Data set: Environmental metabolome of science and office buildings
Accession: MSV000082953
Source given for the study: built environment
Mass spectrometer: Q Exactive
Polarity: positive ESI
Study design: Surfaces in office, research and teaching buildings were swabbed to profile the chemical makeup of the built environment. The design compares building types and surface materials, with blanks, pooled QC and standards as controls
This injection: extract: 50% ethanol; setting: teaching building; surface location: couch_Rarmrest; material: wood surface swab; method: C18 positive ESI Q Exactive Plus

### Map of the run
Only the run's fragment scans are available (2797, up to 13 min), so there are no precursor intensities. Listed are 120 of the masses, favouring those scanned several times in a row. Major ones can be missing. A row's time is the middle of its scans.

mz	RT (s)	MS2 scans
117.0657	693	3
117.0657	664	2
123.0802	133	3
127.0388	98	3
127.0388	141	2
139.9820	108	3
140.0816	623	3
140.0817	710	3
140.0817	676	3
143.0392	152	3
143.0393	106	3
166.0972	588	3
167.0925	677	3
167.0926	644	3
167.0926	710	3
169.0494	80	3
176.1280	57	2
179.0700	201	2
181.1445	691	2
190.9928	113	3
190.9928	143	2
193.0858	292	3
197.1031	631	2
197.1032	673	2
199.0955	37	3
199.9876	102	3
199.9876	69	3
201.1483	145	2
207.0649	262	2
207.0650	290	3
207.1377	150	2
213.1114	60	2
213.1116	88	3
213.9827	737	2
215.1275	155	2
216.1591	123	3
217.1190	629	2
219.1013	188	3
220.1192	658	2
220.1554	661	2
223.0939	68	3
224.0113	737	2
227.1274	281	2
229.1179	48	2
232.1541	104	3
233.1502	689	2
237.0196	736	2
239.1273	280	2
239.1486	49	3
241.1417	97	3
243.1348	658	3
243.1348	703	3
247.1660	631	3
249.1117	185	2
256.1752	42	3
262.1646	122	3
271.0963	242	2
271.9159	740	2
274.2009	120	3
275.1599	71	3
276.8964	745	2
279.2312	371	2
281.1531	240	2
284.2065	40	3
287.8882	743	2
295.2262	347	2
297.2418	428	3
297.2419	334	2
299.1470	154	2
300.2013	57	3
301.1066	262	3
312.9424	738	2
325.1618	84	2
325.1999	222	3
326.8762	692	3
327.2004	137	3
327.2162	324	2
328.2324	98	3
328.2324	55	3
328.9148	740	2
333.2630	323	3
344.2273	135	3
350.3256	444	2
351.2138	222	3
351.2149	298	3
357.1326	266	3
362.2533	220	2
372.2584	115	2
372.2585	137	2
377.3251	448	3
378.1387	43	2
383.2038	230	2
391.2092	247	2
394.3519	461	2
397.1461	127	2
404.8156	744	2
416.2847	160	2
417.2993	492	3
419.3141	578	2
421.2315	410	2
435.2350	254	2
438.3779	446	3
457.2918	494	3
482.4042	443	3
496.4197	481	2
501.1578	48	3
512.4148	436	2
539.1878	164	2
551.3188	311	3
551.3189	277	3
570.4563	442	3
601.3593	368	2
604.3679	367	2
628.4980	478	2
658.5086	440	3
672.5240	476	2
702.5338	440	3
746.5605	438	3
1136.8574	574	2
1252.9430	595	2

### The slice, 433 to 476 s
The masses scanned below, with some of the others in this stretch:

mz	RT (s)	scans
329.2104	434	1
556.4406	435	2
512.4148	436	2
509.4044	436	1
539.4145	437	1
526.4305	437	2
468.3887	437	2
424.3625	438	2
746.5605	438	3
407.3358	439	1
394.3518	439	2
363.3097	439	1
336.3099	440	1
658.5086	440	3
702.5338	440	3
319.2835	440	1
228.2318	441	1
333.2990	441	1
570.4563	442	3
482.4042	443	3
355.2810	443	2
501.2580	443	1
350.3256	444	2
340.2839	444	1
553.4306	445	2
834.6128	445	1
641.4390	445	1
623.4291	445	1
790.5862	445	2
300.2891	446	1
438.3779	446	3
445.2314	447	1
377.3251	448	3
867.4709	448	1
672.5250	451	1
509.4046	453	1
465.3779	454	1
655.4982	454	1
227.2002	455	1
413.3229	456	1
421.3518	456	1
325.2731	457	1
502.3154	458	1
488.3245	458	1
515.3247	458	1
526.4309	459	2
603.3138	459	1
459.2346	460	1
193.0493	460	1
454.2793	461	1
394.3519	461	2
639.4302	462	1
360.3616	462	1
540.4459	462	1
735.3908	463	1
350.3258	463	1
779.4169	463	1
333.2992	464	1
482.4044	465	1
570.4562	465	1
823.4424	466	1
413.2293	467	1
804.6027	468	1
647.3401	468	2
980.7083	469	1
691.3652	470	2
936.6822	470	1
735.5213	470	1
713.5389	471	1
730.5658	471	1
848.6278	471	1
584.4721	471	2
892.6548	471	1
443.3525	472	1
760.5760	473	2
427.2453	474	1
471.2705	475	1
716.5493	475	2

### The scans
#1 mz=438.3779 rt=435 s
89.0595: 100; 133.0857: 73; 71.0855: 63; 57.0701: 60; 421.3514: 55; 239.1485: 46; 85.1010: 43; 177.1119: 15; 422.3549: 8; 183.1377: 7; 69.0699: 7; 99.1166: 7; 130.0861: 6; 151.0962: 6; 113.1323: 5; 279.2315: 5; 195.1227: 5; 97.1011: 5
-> Ion C23H52NO6+, likely [M+NH4]+ of C23H48O6; structure open. Estimated probability 0.98. Class: Organooxygen compounds.
Peak assignments: 57.0701 C4H9+; 69.0699 C5H9+; 71.0855 C5H11+; 85.1010 C6H13+; 97.1011 C7H13+; 99.1166 C7H15+; 113.1323 C8H17+; 151.0962 C6H15O4+; 183.1377 C11H19O2+; 195.1227 C8H19O5+; 239.1485 C10H23O6+ (C13H29N lost); 421.3514 C23H49O6+ (NH3 lost)

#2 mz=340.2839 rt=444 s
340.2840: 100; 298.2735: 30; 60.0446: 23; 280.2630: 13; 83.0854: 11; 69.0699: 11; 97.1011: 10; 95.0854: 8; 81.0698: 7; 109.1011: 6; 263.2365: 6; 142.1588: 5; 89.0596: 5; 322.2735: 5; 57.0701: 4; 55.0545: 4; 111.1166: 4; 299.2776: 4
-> Ion C20H38NO3+, likely [M+H]+ of C20H37NO3; structure open. Estimated probability 0.80. Class: Fatty Acyls.
Peak assignments: 55.0545 C4H7+; 57.0701 C4H9+; 60.0446 C2H6NO+; 69.0699 C5H9+; 81.0698 C6H9+; 83.0854 C6H11+; 95.0854 C7H11+; 97.1011 C7H13+; 109.1011 C8H13+; 111.1166 C8H15+; 142.1588 C9H20N+ (C11H18O3 lost); 263.2365 C18H31O+ (C2H7NO2 lost); 280.2630 C18H34NO+ (C2H4O2 lost); 298.2735 C18H36NO2+ (C2H2O lost); 322.2735 C20H36NO2+ (H2O lost); 340.2840 precursor

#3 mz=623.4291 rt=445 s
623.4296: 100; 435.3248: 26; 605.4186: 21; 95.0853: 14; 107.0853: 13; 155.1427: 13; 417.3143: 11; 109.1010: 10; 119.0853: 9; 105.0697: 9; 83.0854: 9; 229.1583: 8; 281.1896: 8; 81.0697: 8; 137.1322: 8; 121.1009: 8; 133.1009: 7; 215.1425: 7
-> The ion is C39H59O6+. Estimated probability 0.96.
Peak assignments: 81.0697 C6H9+; 83.0854 C6H11+; 95.0853 C7H11+; 105.0697 C8H9+; 107.0853 C8H11+; 109.1010 C8H13+; 119.0853 C9H11+; 121.1009 C9H13+; 133.1009 C10H13+; 137.1322 C10H17+; 155.1427 C10H19O+; 215.1425 C15H19O+; 229.1583 C16H21O+; 281.1896 C20H25O+; 417.3143 C30H41O+; 435.3248 C30H43O2+ (C9H16O4 lost); 605.4186 C39H57O5+ (H2O lost); 623.4296 precursor

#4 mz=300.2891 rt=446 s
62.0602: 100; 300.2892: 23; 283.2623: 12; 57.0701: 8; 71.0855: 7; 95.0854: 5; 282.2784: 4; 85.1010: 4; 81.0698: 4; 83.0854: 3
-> [M+H]+, C18H37NO2, CCCCCCCCCCCCCCCC(=O)NCCO, Palmitoylethanolamide [level 2] Chain, branch and double-bond positions are not determined. Compound class: Organic acids and derivatives > Carboximidic acids and derivatives.
Peak assignments: 57.0701 C4H9+; 62.0602 C2H8NO+; 71.0855 C5H11+; 81.0698 C6H9+; 83.0854 C6H11+; 85.1010 C6H13+; 95.0854 C7H11+; 282.2784 C18H36NO+ (H2O lost); 283.2623 C18H35O2+ (NH3 lost); 300.2892 precursor

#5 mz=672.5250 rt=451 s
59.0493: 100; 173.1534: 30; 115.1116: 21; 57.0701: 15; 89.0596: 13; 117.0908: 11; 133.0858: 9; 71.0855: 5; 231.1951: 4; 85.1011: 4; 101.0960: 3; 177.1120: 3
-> Ion C34H74NO11+, likely [M+NH4]+ of C34H70O11; structure open. Estimated probability 0.99. Class: Organooxygen compounds.
Structure candidates for C34H70O11 [M+NH4]+, most likely first: CCCCOC(C)COC(C)COC(C)COC(C)COC(C)COC(C)COC(C)COC(C)COC(C)COC(C)CO: 0.20; CCCCOCC(C)OCC(C)OCC(C)OCC(C)OCC(C)OCC(C)OCC(C)OCC(C)OCC(C)OCC(C)O (in silico): 0.18; none of these: 0.62
Peak assignments: 57.0701 C4H9+; 59.0493 C3H7O+; 71.0855 C5H11+; 89.0596 C4H9O2+; 115.1116 C7H15O+; 117.0908 C6H13O2+; 133.0858 C6H13O3+; 173.1534 C10H21O2+; 231.1951 C13H27O3+

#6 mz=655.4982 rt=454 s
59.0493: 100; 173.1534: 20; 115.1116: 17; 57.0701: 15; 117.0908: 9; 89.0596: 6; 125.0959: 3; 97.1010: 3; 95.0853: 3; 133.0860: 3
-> Elutes with scan 5, and together they fit one molecule, C34H70O11, as [M+NH4]+ there and [M+H]+ here. That would make the ion C34H71O11+.
Peak assignments: 57.0701 C4H9+; 59.0493 C3H7O+; 89.0596 C4H9O2+; 115.1116 C7H15O+; 117.0908 C6H13O2+; 173.1534 C10H21O2+

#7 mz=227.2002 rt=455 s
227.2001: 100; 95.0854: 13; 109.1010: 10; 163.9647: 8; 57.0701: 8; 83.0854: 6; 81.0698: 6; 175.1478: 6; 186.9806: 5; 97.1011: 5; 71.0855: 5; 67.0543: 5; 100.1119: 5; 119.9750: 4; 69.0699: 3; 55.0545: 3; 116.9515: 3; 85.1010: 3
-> The ion is C14H27O2+. Estimated probability 0.99.
Structure candidates for C14H28O3 [M+H-H2O]+, most likely first: 2-hydroxyethyl dodecanoate, CCCCCCCCCCCC(=O)OCCO: 0.44; none of these: 0.56
Peak assignments: 55.0545 C4H7+ (C10H20O2 lost); 57.0701 C4H9+ (C10H18O2 lost); 67.0543 C5H7+ (C9H20O2 lost); 69.0699 C5H9+ (C9H18O2 lost); 71.0855 C5H11+ (C9H16O2 lost); 81.0698 C6H9+ (C8H18O2 lost); 83.0854 C6H11+ (C8H16O2 lost); 85.1010 C6H13+ (C8H14O2 lost); 95.0854 C7H11+ (C7H16O2 lost); 97.1011 C7H13+ (C7H14O2 lost); 109.1010 C8H13+ (C6H14O2 lost); 175.1478 C13H19+; 227.2001 precursor

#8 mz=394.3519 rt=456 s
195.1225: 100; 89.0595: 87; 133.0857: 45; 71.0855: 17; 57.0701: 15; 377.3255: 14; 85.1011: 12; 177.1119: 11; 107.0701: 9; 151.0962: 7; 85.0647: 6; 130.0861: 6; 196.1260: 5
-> Ion C21H48NO5+, likely [M+NH4]+ of C21H44O5; structure open. Estimated probability 0.99. Class: Organooxygen compounds.
Peak assignments: 57.0701 C4H9+; 71.0855 C5H11+; 85.0647 C5H9O+; 85.1011 C6H13+; 107.0701 C4H11O3+; 151.0962 C6H15O4+; 195.1225 C8H19O5+ (C13H29N lost); 377.3255 C21H45O5+ (NH3 lost)

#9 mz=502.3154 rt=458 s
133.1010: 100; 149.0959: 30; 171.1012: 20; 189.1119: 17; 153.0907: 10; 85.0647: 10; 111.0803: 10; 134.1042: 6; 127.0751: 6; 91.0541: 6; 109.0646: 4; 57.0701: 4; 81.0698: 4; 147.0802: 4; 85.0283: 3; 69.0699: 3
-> Level 3: C29H40O6 | [M+NH4]+ | CCCc1ccc(C2OC(C(O)CO)C3OC(c4ccc(CCC)cc4)OC(CCC)C3O2)cc1 or isomer. Compound class: Benzenoids / Benzene and substituted derivatives.
Peak assignments: 85.0647 C5H9O+; 91.0541 C7H7+; 109.0646 C7H9O+; 133.1010 C10H13+; 147.0802 C10H11O+; 149.0959 C10H13O+; 153.0907 C9H13O2+; 171.1012 C9H15O3+; 189.1119 C9H17O4+

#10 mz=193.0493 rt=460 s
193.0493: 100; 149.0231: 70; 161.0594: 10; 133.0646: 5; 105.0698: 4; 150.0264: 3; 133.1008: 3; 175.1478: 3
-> The ion is C10H9O4+. Estimated probability 1.00.
Structure candidates for C10H8O4 [M+H]+, most likely first: 3,4-dihydro-2,5-benzodioxocine-1,6-dione, O=C1OCCOC(=O)c2ccccc21: 0.07; 3,6-dioxabicyclo[6.2.2]dodeca-1(10),8,11-triene-2,7-dione, O=C1OCCOC(=O)c2ccc1cc2: 0.03; none of these: 0.90
Peak assignments: 105.0698 C8H9+ (C2O4 lost); 149.0231 C8H5O3+ (C2H4O lost); 193.0493 precursor

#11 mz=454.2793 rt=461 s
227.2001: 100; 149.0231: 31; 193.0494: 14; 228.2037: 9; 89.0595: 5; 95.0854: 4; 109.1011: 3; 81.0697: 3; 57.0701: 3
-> Ion C24H40NO7+, likely [M+NH4]+ of C24H36O7; structure open. Estimated probability 1.00.
Peak assignments: 95.0854 C7H11+; 149.0231 C8H5O3+; 193.0494 C10H9O4+; 227.2001 C14H27O2+

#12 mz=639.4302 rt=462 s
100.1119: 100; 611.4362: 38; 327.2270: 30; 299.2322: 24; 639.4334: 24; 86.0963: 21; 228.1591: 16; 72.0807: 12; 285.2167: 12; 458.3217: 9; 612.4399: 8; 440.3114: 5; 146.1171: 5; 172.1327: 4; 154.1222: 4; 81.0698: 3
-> Best ion formula, uncertain: C33H59N4O8+. A better scan would help confirm this. Estimated probability 0.62.
Structure candidates for C33H58N4O8 [M+H]+, most likely first: Sporidesmolide-I, CC(C)CC1N=C(O)C(C(C)C)N=C(O)C(C(C)C)OC(=O)C(CC(C)C)N(C)C(=O)C(C(C)C)N=C(O)C(C(C)C)OC1=O: 0.18; CC(C)CC1NC(=O)C(C(C)C)NC(=O)CC(C)COC(=O)C(CC(C)C)N(C)C(=O)C(C(C)C)NC(=O)C(C(C)C)OC1=O: 0.08; none of these: 0.74
Peak assignments: 72.0807 C4H10N+; 86.0963 C5H12N+; 100.1119 C6H14N+; 146.1171 C7H16NO2+; 172.1327 C9H18NO2+; 228.1591 C12H22NO3+; 285.2167 C15H29N2O3+; 299.2322 C16H31N2O3+; 327.2270 C17H31N2O4+; 440.3114 C23H42N3O5+ (C10H17NO3 lost); 458.3217 C23H44N3O6+ (C10H15NO2 lost); 611.4362 C32H59N4O7+ (CO lost); 639.4334 precursor

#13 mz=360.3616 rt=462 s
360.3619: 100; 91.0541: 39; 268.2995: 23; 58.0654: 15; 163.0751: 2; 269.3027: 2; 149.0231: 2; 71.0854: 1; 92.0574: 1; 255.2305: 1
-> [M]+ of C25H46N: Cetalkonium, CCCCCCCCCCCCCCCC[N+](C)(C)Cc1ccccc1, or an isomer much like it. Estimated probability 0.98. Class: Benzene and substituted derivatives.
Peak assignments: 58.0654 C3H8N+; 91.0541 C7H7+; 268.2995 C18H38N+ (C7H8 lost); 360.3619 precursor

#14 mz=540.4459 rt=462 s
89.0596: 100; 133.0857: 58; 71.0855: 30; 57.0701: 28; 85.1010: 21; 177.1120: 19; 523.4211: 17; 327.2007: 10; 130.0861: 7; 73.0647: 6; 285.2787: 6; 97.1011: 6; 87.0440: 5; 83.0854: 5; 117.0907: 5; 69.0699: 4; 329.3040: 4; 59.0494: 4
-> Ion C28H62NO8+, likely [M+NH4]+ of C28H58O8; structure open. Estimated probability 0.97. Class: Organooxygen compounds.
Structure candidates for C28H58O8 [M+NH4]+, most likely first: CCCCCCCCCCCCCCOCCOCCOCCOCCOCCOCCOCCO: 0.48; none of these: 0.52
Peak assignments: 57.0701 C4H9+; 59.0494 C3H7O+; 69.0699 C5H9+; 71.0855 C5H11+; 73.0647 C4H9O+; 83.0854 C6H11+; 85.1010 C6H13+; 87.0440 C4H7O2+; 97.1011 C7H13+; 117.0907 C6H13O2+; 285.2787 C18H37O2+; 327.2007 C14H31O8+; 523.4211 C28H59O8+ (NH3 lost)

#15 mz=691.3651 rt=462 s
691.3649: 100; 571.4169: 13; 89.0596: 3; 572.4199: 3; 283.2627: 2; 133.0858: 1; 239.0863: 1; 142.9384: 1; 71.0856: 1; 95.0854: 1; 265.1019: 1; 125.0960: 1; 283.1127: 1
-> Low-mass fragments fit 133.0858 C6H13O3+, 89.0596 C4H9O2+, 71.0856 C5H11+.

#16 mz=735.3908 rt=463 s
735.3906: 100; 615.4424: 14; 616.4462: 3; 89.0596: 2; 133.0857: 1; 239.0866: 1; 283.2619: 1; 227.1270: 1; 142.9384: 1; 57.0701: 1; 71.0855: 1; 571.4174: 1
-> Low-mass fragments fit 133.0857 C6H13O3+, 89.0596 C4H9O2+.

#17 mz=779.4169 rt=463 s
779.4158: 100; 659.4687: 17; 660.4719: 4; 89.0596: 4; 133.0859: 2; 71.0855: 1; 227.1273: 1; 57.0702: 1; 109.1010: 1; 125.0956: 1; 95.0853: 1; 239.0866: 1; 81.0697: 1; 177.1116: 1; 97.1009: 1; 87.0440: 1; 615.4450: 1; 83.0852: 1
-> Low-mass fragments fit 133.0859 C6H13O3+, 125.0956 C8H13O+, 109.1010 C8H13+, 95.0853 C7H11+, 89.0596 C4H9O2+, 71.0855 C5H11+, 57.0702 C4H9+.

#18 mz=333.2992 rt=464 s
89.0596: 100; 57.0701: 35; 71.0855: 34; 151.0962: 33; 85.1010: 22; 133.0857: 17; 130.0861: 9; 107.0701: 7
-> [M+H]+ of C19H40O4; a weak lead is 2-[2-(2-tridecoxyethoxy)ethoxy]ethanol, CCCCCCCCCCCCCOCCOCCOCCO or something close to it. Estimated probability 0.65. Class: Organooxygen compounds.
Peak assignments: 57.0701 C4H9+; 71.0855 C5H11+; 85.1010 C6H13+; 107.0701 C4H11O3+; 151.0962 C6H15O4+ (C13H26 lost)

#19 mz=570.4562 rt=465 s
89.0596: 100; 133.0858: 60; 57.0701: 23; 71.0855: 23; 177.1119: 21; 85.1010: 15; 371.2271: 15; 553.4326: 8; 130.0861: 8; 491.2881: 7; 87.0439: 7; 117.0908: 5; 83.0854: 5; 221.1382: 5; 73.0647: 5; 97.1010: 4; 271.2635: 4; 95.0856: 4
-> The ion is C29H64NO9+. Estimated probability 1.00. Class: Organooxygen compounds.
Peak assignments: 57.0701 C4H9+; 71.0855 C5H11+; 73.0647 C4H9O+; 83.0854 C6H11+; 85.1010 C6H13+; 87.0439 C4H7O2+; 89.0596 C4H9O2+; 97.1010 C7H13+; 117.0908 C6H13O2+; 133.0858 C6H13O3+; 177.1119 C8H17O4+; 221.1382 C10H21O5+; 271.2635 C17H35O2+; 371.2271 C16H35O9+ (C13H29N lost)

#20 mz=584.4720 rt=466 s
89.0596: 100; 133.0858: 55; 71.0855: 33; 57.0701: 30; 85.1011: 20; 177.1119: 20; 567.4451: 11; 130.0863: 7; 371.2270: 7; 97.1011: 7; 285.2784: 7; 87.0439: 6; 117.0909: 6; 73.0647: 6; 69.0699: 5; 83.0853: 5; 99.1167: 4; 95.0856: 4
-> The ion is C30H66NO9+. Estimated probability 1.00. Class: Organooxygen compounds.
Peak assignments: 57.0701 C4H9+; 69.0699 C5H9+; 71.0855 C5H11+; 73.0647 C4H9O+; 83.0853 C6H11+; 85.1011 C6H13+; 87.0439 C4H7O2+; 89.0596 C4H9O2+; 97.1011 C7H13+; 99.1167 C7H15+; 117.0909 C6H13O2+; 133.0858 C6H13O3+; 177.1119 C8H17O4+; 285.2784 C18H37O2+; 371.2270 C16H35O9+; 567.4451 C30H63O9+ (NH3 lost)

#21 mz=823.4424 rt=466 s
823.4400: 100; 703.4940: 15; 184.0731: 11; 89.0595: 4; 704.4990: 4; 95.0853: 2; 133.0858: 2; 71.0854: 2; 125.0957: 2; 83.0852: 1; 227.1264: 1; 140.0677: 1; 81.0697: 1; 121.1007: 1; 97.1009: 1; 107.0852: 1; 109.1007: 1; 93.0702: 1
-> Low-mass fragments fit 133.0858 C6H13O3+, 125.0957 C8H13O+, 121.1007 C9H13+, 109.1007 C8H13+, 107.0852 C8H11+, 97.1009 C7H13+, 95.0853 C7H11+, 93.0702 C7H9+, 89.0595 C4H9O2+, 83.0852 C6H11+, 81.0697 C6H9+, 71.0854 C5H11+.

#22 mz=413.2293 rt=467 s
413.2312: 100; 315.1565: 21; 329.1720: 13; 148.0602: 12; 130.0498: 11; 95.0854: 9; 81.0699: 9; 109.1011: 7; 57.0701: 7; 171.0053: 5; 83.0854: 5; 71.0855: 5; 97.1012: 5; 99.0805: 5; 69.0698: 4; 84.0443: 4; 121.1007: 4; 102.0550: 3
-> Best ion formula, uncertain: C23H34NaO5+. This ion alone may not settle the call. Estimated probability 0.64.
Peak assignments: 57.0701 C4H9+; 69.0698 C5H9+; 71.0855 C5H11+; 81.0699 C6H9+; 83.0854 C6H11+; 95.0854 C7H11+; 97.1012 C7H13+; 99.0805 C6H11O+; 109.1011 C8H13+; 121.1007 C9H13+; 315.1565 C17H24NaO4+ (C6H10O lost); 329.1720 C18H26NaO4+ (C5H8O lost); 413.2312 precursor

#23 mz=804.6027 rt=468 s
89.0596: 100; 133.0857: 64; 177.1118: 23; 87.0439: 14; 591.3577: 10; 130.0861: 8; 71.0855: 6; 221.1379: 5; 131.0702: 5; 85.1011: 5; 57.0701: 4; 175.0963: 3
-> Best ion formula, uncertain: C40H86NO14+. Estimated probability 0.50. Class: Organooxygen compounds.
Structure candidates for C40H82O14 [M+NH4]+, most likely first: CCCCCCCCCCCCCCOCCOCCOCCOCCOCCOCCOCCOCCOCCOCCOCCOCCOCCO: 0.42; none of these: 0.58
Peak assignments: 57.0701 C4H9+; 71.0855 C5H11+; 85.1011 C6H13+; 87.0439 C4H7O2+; 89.0596 C4H9O2+; 131.0702 C6H11O3+; 133.0857 C6H13O3+; 177.1118 C8H17O4+; 221.1379 C10H21O5+; 591.3577 C26H55O14+

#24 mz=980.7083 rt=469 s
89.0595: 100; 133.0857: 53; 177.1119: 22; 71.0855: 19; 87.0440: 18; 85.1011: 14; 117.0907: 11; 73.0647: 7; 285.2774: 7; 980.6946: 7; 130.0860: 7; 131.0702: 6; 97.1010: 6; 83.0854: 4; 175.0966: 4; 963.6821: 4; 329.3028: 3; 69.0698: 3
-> [M+NH4]+ of C48H98O18; a weak lead is CCCCCCCCCCCCCCOCCOCCOCCOCCOCCOCCOCCOCCOCCOCCOCCOCCOCCOCCOCCOCCOCCO or something close to it. Estimated probability 0.51.
Structure candidates for C48H98O18 [M+NH4]+, most likely first: CCCCCCCCCCCCCCOCCOCCOCCOCCOCCOCCOCCOCCOCCOCCOCCOCCOCCOCCOCCOCCOCCO: 0.30; none of these: 0.70
Peak assignments: 71.0855 C5H11+; 73.0647 C4H9O+; 85.1011 C6H13+; 87.0440 C4H7O2+; 89.0595 C4H9O2+; 97.1010 C7H13+; 117.0907 C6H13O2+; 131.0702 C6H11O3+; 133.0857 C6H13O3+; 177.1119 C8H17O4+; 285.2774 C18H37O2+

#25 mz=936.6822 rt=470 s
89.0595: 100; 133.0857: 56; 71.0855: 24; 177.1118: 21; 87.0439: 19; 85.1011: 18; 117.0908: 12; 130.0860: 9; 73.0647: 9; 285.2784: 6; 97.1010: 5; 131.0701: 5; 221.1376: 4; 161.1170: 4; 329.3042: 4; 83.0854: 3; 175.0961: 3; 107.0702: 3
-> [M+NH4]+ of C46H94O17; a weak lead is CCCCCCCCCCCCCCOCCOCCOCCOCCOCCOCCOCCOCCOCCOCCOCCOCCOCCOCCOCCOCCO or something close to it. Estimated probability 0.52. Class: Organooxygen compounds.
Structure candidates for C46H94O17 [M+NH4]+, most likely first: CCCCCCCCCCCCCCOCCOCCOCCOCCOCCOCCOCCOCCOCCOCCOCCOCCOCCOCCOCCOCCO: 0.41; none of these: 0.59
Peak assignments: 71.0855 C5H11+; 73.0647 C4H9O+; 85.1011 C6H13+; 87.0439 C4H7O2+; 89.0595 C4H9O2+; 97.1010 C7H13+; 117.0908 C6H13O2+; 131.0701 C6H11O3+; 133.0857 C6H13O3+; 177.1118 C8H17O4+; 221.1376 C10H21O5+; 285.2784 C18H37O2+

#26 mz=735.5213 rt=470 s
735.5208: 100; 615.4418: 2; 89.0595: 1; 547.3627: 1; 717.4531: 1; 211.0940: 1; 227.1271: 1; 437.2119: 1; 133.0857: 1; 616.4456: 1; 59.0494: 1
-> Best ion formula, uncertain: C37H76NaO12+. A better scan would help confirm this. Estimated probability 0.73.
Structure candidates for C37H76O12 [M+Na]+, most likely first: CCCCCCCCCCCCCCCOCCOCCOCCOCCOCCOCCOCCOCCOCCOCCOCCO: 0.24; none of these: 0.76
Peak assignments: 59.0494 C3H7O+; 89.0595 C4H9O2+; 133.0857 C6H13O3+; 227.1271 C12H19O4+; 615.4418 C32H64NaO9+ (C5H12O3 lost); 735.5208 precursor

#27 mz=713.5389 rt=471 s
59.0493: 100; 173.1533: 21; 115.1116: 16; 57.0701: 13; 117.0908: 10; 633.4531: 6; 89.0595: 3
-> Ion C37H77O12+, likely [M+H]+ of C37H76O12; structure open. Estimated probability 0.77. Class: Organooxygen compounds.
Structure candidates for C37H76O12 [M+H]+, most likely first: CCCCOC(C)COC(C)COC(C)COC(C)COC(C)COC(C)COC(C)COC(C)COC(C)COC(C)COC(C)CO: 0.24; CCCCOCC(C)OCC(C)OCC(C)OCC(C)OCC(C)OCC(C)OCC(C)OCC(C)OCC(C)OCC(C)OCC(C)O: 0.19; none of these: 0.57
Peak assignments: 57.0701 C4H9+; 59.0493 C3H7O+; 115.1116 C7H15O+; 117.0908 C6H13O2+; 173.1533 C10H21O2+

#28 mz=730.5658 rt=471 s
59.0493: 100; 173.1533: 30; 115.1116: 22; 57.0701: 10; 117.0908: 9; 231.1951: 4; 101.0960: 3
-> Comes out with scan 27, and the two masses fit one molecule, C37H76O12, as [M+H]+ there and [M+NH4]+ here. So this ion is probably C37H80NO12+.
Structure candidates for C37H76O12 [M+NH4]+, most likely first: CCCCOCC(C)OCC(C)OCC(C)OCC(C)OCC(C)OCC(C)OCC(C)OCC(C)OCC(C)OCC(C)OCC(C)O: 0.35; CCCCOC(C)COC(C)COC(C)COC(C)COC(C)COC(C)COC(C)COC(C)COC(C)COC(C)COC(C)CO: 0.20; CCCCOCCCOCCCOCCCOCCCOCCCOCCCOCCCOCCCOCCCOCCCOCCCO: 0.03; none of these: 0.42
Peak assignments: 57.0701 C4H9+; 59.0493 C3H7O+; 115.1116 C7H15O+; 117.0908 C6H13O2+; 173.1533 C10H21O2+; 231.1951 C13H27O3+

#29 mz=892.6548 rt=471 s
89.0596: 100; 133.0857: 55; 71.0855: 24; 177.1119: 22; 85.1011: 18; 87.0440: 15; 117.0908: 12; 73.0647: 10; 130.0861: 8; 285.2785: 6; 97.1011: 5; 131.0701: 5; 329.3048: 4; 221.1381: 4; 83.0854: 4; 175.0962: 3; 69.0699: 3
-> [M+NH4]+ of C44H90O16; a weak lead is CCCCCCCCCCCCCCOCCOCCOCCOCCOCCOCCOCCOCCOCCOCCOCCOCCOCCOCCOCCO or something close to it. Estimated probability 0.52.
Structure candidates for C44H90O16 [M+NH4]+, most likely first: CCCCCCCCCCCCCCOCCOCCOCCOCCOCCOCCOCCOCCOCCOCCOCCOCCOCCOCCOCCO: 0.33; none of these: 0.67
Peak assignments: 71.0855 C5H11+; 73.0647 C4H9O+; 85.1011 C6H13+; 87.0440 C4H7O2+; 89.0596 C4H9O2+; 97.1011 C7H13+; 117.0908 C6H13O2+; 131.0701 C6H11O3+; 133.0857 C6H13O3+; 177.1119 C8H17O4+; 221.1381 C10H21O5+; 285.2785 C18H37O2+; 329.3048 C20H41O3+

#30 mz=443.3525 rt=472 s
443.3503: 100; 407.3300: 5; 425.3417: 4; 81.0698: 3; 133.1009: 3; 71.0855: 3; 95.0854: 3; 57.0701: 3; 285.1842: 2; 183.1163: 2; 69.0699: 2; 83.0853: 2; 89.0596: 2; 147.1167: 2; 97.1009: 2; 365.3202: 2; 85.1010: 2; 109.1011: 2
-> Best ion formula, uncertain: C29H47O3+. This ion alone may not settle the call. Estimated probability 0.55.
Peak assignments: 57.0701 C4H9+; 69.0699 C5H9+; 71.0855 C5H11+; 81.0698 C6H9+; 83.0853 C6H11+; 85.1010 C6H13+; 95.0854 C7H11+; 97.1009 C7H13+; 109.1011 C8H13+; 133.1009 C10H13+; 147.1167 C11H15+; 183.1163 C14H15+; 285.1842 C19H25O2+ (C10H22O lost); 365.3202 C27H41+ (C2H6O3 lost); 407.3300 C29H43O+ (2 H2O lost); 425.3417 C29H45O2+ (H2O lost); 443.3503 precursor

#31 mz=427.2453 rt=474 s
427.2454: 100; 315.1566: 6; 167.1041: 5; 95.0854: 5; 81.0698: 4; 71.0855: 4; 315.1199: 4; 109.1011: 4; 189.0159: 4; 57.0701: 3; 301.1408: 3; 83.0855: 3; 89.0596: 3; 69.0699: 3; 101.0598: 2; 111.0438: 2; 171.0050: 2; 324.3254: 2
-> Ion C24H36NaO5+, likely [M+Na]+ of C24H36O5; structure open. Estimated probability 0.90. Class: Benzene and substituted derivatives. A better scan would help confirm this.
Structure candidates for C24H36O5 [M+Na]+, most likely first: CCCCC(CC)COC(=O)c1ccccc1C(=O)OCC(CC)CCC(C)=O (in silico): 0.08; 2-O-octanoyl 1-O-octyl benzene-1,2-dicarboxylate, CCCCCCCCOC(=O)c1ccccc1C(=O)OC(=O)CCCCCCC: 0.04; none of these: 0.88
Peak assignments: 57.0701 C4H9+; 69.0699 C5H9+; 71.0855 C5H11+; 81.0698 C6H9+; 83.0855 C6H11+; 95.0854 C7H11+; 101.0598 C5H9O2+; 109.1011 C8H13+; 111.0438 C6H7O2+; 167.1041 C8H16NaO2+; 189.0159 C8H6NaO4+; 301.1408 C16H22NaO4+ (C8H14O lost); 315.1199 C16H20NaO5+ (C8H16 lost); 315.1566 C17H24NaO4+ (C7H12O lost); 427.2454 precursor

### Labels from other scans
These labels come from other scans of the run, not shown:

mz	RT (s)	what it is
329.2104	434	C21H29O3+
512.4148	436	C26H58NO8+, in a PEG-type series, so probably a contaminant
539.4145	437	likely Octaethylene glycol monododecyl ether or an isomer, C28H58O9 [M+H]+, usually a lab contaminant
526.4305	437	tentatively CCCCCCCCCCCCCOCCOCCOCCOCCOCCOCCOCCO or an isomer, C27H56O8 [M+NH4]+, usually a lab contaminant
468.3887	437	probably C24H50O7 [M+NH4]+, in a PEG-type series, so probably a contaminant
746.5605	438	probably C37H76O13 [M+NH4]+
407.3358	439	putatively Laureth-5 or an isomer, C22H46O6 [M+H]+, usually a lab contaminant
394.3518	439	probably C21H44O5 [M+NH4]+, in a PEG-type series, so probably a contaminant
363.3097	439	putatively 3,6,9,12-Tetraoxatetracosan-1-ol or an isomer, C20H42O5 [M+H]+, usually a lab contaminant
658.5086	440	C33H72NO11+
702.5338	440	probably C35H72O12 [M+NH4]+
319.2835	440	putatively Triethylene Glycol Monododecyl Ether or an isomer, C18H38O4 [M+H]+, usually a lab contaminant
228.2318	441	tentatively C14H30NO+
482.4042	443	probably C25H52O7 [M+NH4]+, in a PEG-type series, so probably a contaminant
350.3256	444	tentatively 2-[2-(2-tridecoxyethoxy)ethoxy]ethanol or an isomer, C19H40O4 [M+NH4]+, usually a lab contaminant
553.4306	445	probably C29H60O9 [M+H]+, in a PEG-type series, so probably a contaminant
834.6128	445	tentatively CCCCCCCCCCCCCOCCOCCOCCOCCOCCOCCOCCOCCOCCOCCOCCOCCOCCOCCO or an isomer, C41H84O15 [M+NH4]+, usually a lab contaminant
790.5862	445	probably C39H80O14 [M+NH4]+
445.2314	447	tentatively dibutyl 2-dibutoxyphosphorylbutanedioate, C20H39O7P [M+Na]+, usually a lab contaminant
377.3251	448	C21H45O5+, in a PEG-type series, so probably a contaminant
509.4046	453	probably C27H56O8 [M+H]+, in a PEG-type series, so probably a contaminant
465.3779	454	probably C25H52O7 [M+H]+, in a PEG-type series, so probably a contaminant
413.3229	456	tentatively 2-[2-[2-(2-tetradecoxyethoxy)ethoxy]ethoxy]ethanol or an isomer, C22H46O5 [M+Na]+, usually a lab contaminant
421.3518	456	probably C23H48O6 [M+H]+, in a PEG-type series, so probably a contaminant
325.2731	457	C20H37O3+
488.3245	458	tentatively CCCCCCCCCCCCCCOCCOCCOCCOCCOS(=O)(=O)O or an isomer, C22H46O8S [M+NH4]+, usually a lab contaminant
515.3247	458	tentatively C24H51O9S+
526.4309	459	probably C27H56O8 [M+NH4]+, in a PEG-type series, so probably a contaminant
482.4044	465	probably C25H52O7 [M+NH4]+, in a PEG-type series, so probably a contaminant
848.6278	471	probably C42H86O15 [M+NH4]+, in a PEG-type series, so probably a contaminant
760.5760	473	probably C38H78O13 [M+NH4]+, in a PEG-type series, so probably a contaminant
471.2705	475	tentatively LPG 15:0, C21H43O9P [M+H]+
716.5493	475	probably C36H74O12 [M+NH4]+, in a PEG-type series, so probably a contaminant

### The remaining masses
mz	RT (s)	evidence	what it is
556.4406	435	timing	probably [M+NH4]+ of the molecule that gives 539.4145 (likely Octaethylene glycol monododecyl ether or an isomer), usually a lab contaminant
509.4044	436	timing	probably [M+H]+ of the molecule that gives 526.4305 (tentatively CCCCCCCCCCCCCOCCOCCOCCOCCOCCOCCOCCO or an isomer), usually a lab contaminant
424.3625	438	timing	probably [M+NH4]+ of the molecule that gives 407.3358 (putatively Laureth-5 or an isomer), usually a lab contaminant
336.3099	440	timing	probably [M+NH4]+ of the molecule that gives 319.2835 (putatively Triethylene Glycol Monododecyl Ether or an isomer), usually a lab contaminant
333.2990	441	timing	probably [M+H]+ of the molecule that gives 350.3256 (tentatively 2-[2-(2-tridecoxyethoxy)ethoxy]ethanol or an isomer), usually a lab contaminant
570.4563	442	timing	probably [M+NH4]+ of the molecule that gives 553.4306 (C29H60O9), in a PEG-type series, so probably a contaminant
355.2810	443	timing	probably [M+Na]+ of the molecule that gives 350.3256 (tentatively 2-[2-(2-tridecoxyethoxy)ethoxy]ethanol or an isomer), usually a lab contaminant
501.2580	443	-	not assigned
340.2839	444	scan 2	probably C20H37NO3 [M+H]+
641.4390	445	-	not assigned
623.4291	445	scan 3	C39H59O6+
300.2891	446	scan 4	putatively Palmitoylethanolamide or an isomer, C18H37NO2 [M+H]+
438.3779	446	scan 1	probably C23H48O6 [M+NH4]+, in a PEG-type series, so probably a contaminant
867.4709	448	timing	probably [2M+Na]+ of the molecule that gives 445.2314 (tentatively dibutyl 2-dibutoxyphosphorylbutanedioate), usually a lab contaminant
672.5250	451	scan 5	probably C34H70O11 [M+NH4]+, in a PEG-type series, so probably a contaminant
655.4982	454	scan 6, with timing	probably [M+H]+ of the molecule that gives 672.5250 (C34H70O11), in a PEG-type series, so probably a contaminant
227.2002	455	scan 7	C14H27O2+
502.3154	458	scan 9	tentatively CCCc1ccc(C2OC(C(O)CO)C3OC(c4ccc(CCC)cc4)OC(CCC)C3O2)cc1 or an isomer, C29H40O6 [M+NH4]+
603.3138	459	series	probably an ethoxylated polymer, in a series with steps of C2H4O
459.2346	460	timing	probably [M+Na]+ of the molecule that gives 454.2793 (C24H36O7)
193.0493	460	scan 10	C10H9O4+
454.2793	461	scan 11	probably C24H36O7 [M+NH4]+
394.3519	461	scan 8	probably C21H44O5 [M+NH4]+, in a PEG-type series, so probably a contaminant
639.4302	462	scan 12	tentatively C33H59N4O8+
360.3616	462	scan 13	Cetalkonium or an isomer, C25H46N [M]+, usually a lab contaminant
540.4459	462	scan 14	probably C28H58O8 [M+NH4]+, in a PEG-type series, so probably a contaminant
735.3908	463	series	probably an ethoxylated polymer, in a series with steps of C2H4O
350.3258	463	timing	probably [M+NH4]+ of the molecule that gives 333.2992 (tentatively 2-[2-(2-tridecoxyethoxy)ethoxy]ethanol or an isomer), usually a lab contaminant
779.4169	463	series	probably an ethoxylated polymer, in a series with steps of C2H4O
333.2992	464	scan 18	tentatively 2-[2-(2-tridecoxyethoxy)ethoxy]ethanol or an isomer, C19H40O4 [M+H]+, usually a lab contaminant
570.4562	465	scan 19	C29H64NO9+, in a PEG-type series, so probably a contaminant
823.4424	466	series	probably an ethoxylated polymer, in a series with steps of C2H4O
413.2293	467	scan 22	tentatively C23H34NaO5+
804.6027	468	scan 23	tentatively C40H86NO14+, in a PEG-type series, so probably a contaminant
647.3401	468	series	probably an ethoxylated polymer, in a series with steps of C2H4O
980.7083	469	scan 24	tentatively CCCCCCCCCCCCCCOCCOCCOCCOCCOCCOCCOCCOCCOCCOCCOCCOCCOCCOCCOCCOCCOCCO or an isomer, C48H98O18 [M+NH4]+, usually a lab contaminant
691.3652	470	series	probably an ethoxylated polymer, in a series with steps of C2H4O
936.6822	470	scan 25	tentatively CCCCCCCCCCCCCCOCCOCCOCCOCCOCCOCCOCCOCCOCCOCCOCCOCCOCCOCCOCCOCCO or an isomer, C46H94O17 [M+NH4]+, usually a lab contaminant
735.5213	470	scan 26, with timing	probably [M+Na]+ of the molecule that gives 713.5389 (C37H76O12)
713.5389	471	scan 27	probably C37H76O12 [M+H]+
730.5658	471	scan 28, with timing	probably [M+NH4]+ of the molecule that gives 713.5389 (C37H76O12)
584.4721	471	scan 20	C30H66NO9+, in a PEG-type series, so probably a contaminant
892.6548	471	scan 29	tentatively CCCCCCCCCCCCCCOCCOCCOCCOCCOCCOCCOCCOCCOCCOCCOCCOCCOCCOCCOCCO or an isomer, C44H90O16 [M+NH4]+, usually a lab contaminant
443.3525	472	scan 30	tentatively C29H47O3+
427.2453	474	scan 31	probably C24H36O5 [M+Na]+

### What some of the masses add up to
- At 437 s, 2 masses probably come from one molecule, likely Octaethylene glycol monododecyl ether or an isomer (C28H58O9), usually a lab contaminant: 539.4145 [M+H]+ and 556.4406 [M+NH4]+.
- At 437 s, 2 masses probably come from one molecule, tentatively CCCCCCCCCCCCCOCCOCCOCCOCCOCCOCCOCCO or an isomer (C27H56O8), usually a lab contaminant: 526.4305 [M+NH4]+ and 509.4044 [M+H]+.
- At 439 s, 2 masses probably come from one molecule, putatively Laureth-5 or an isomer (C22H46O6), usually a lab contaminant: 407.3358 [M+H]+ and 424.3625 [M+NH4]+.
- At 440 s, 2 masses probably come from one molecule, putatively Triethylene Glycol Monododecyl Ether or an isomer (C18H38O4), usually a lab contaminant: 319.2835 [M+H]+ and 336.3099 [M+NH4]+.
- At 444 s, 3 masses probably come from one molecule, tentatively 2-[2-(2-tridecoxyethoxy)ethoxy]ethanol or an isomer (C19H40O4), usually a lab contaminant: 350.3256 [M+NH4]+, 333.2990 [M+H]+ and 355.2810 [M+Na]+.
- At 445 s, 2 masses probably come from one molecule, C29H60O9, in a PEG-type series, so probably a contaminant: 553.4306 [M+H]+ and 570.4563 [M+NH4]+.
- At 447 s, 2 masses probably come from one molecule, tentatively dibutyl 2-dibutoxyphosphorylbutanedioate (C20H39O7P), usually a lab contaminant: 445.2314 [M+Na]+ and 867.4709 [2M+Na]+.
- At 451 s, 2 masses probably come from one molecule, C34H70O11, in a PEG-type series, so probably a contaminant: 672.5250 [M+NH4]+ and 655.4982 [M+H]+.
- At 461 s, 2 masses probably come from one molecule, C24H36O7: 454.2793 [M+NH4]+ and 459.2346 [M+Na]+.
- At 464 s, 2 masses probably come from one molecule, tentatively 2-[2-(2-tridecoxyethoxy)ethoxy]ethanol or an isomer (C19H40O4), usually a lab contaminant: 333.2992 [M+H]+ and 350.3258 [M+NH4]+.
- At 471 s, 3 masses probably come from one molecule, C37H76O12: 713.5389 [M+H]+, 735.5213 [M+Na]+ and 730.5658 [M+NH4]+.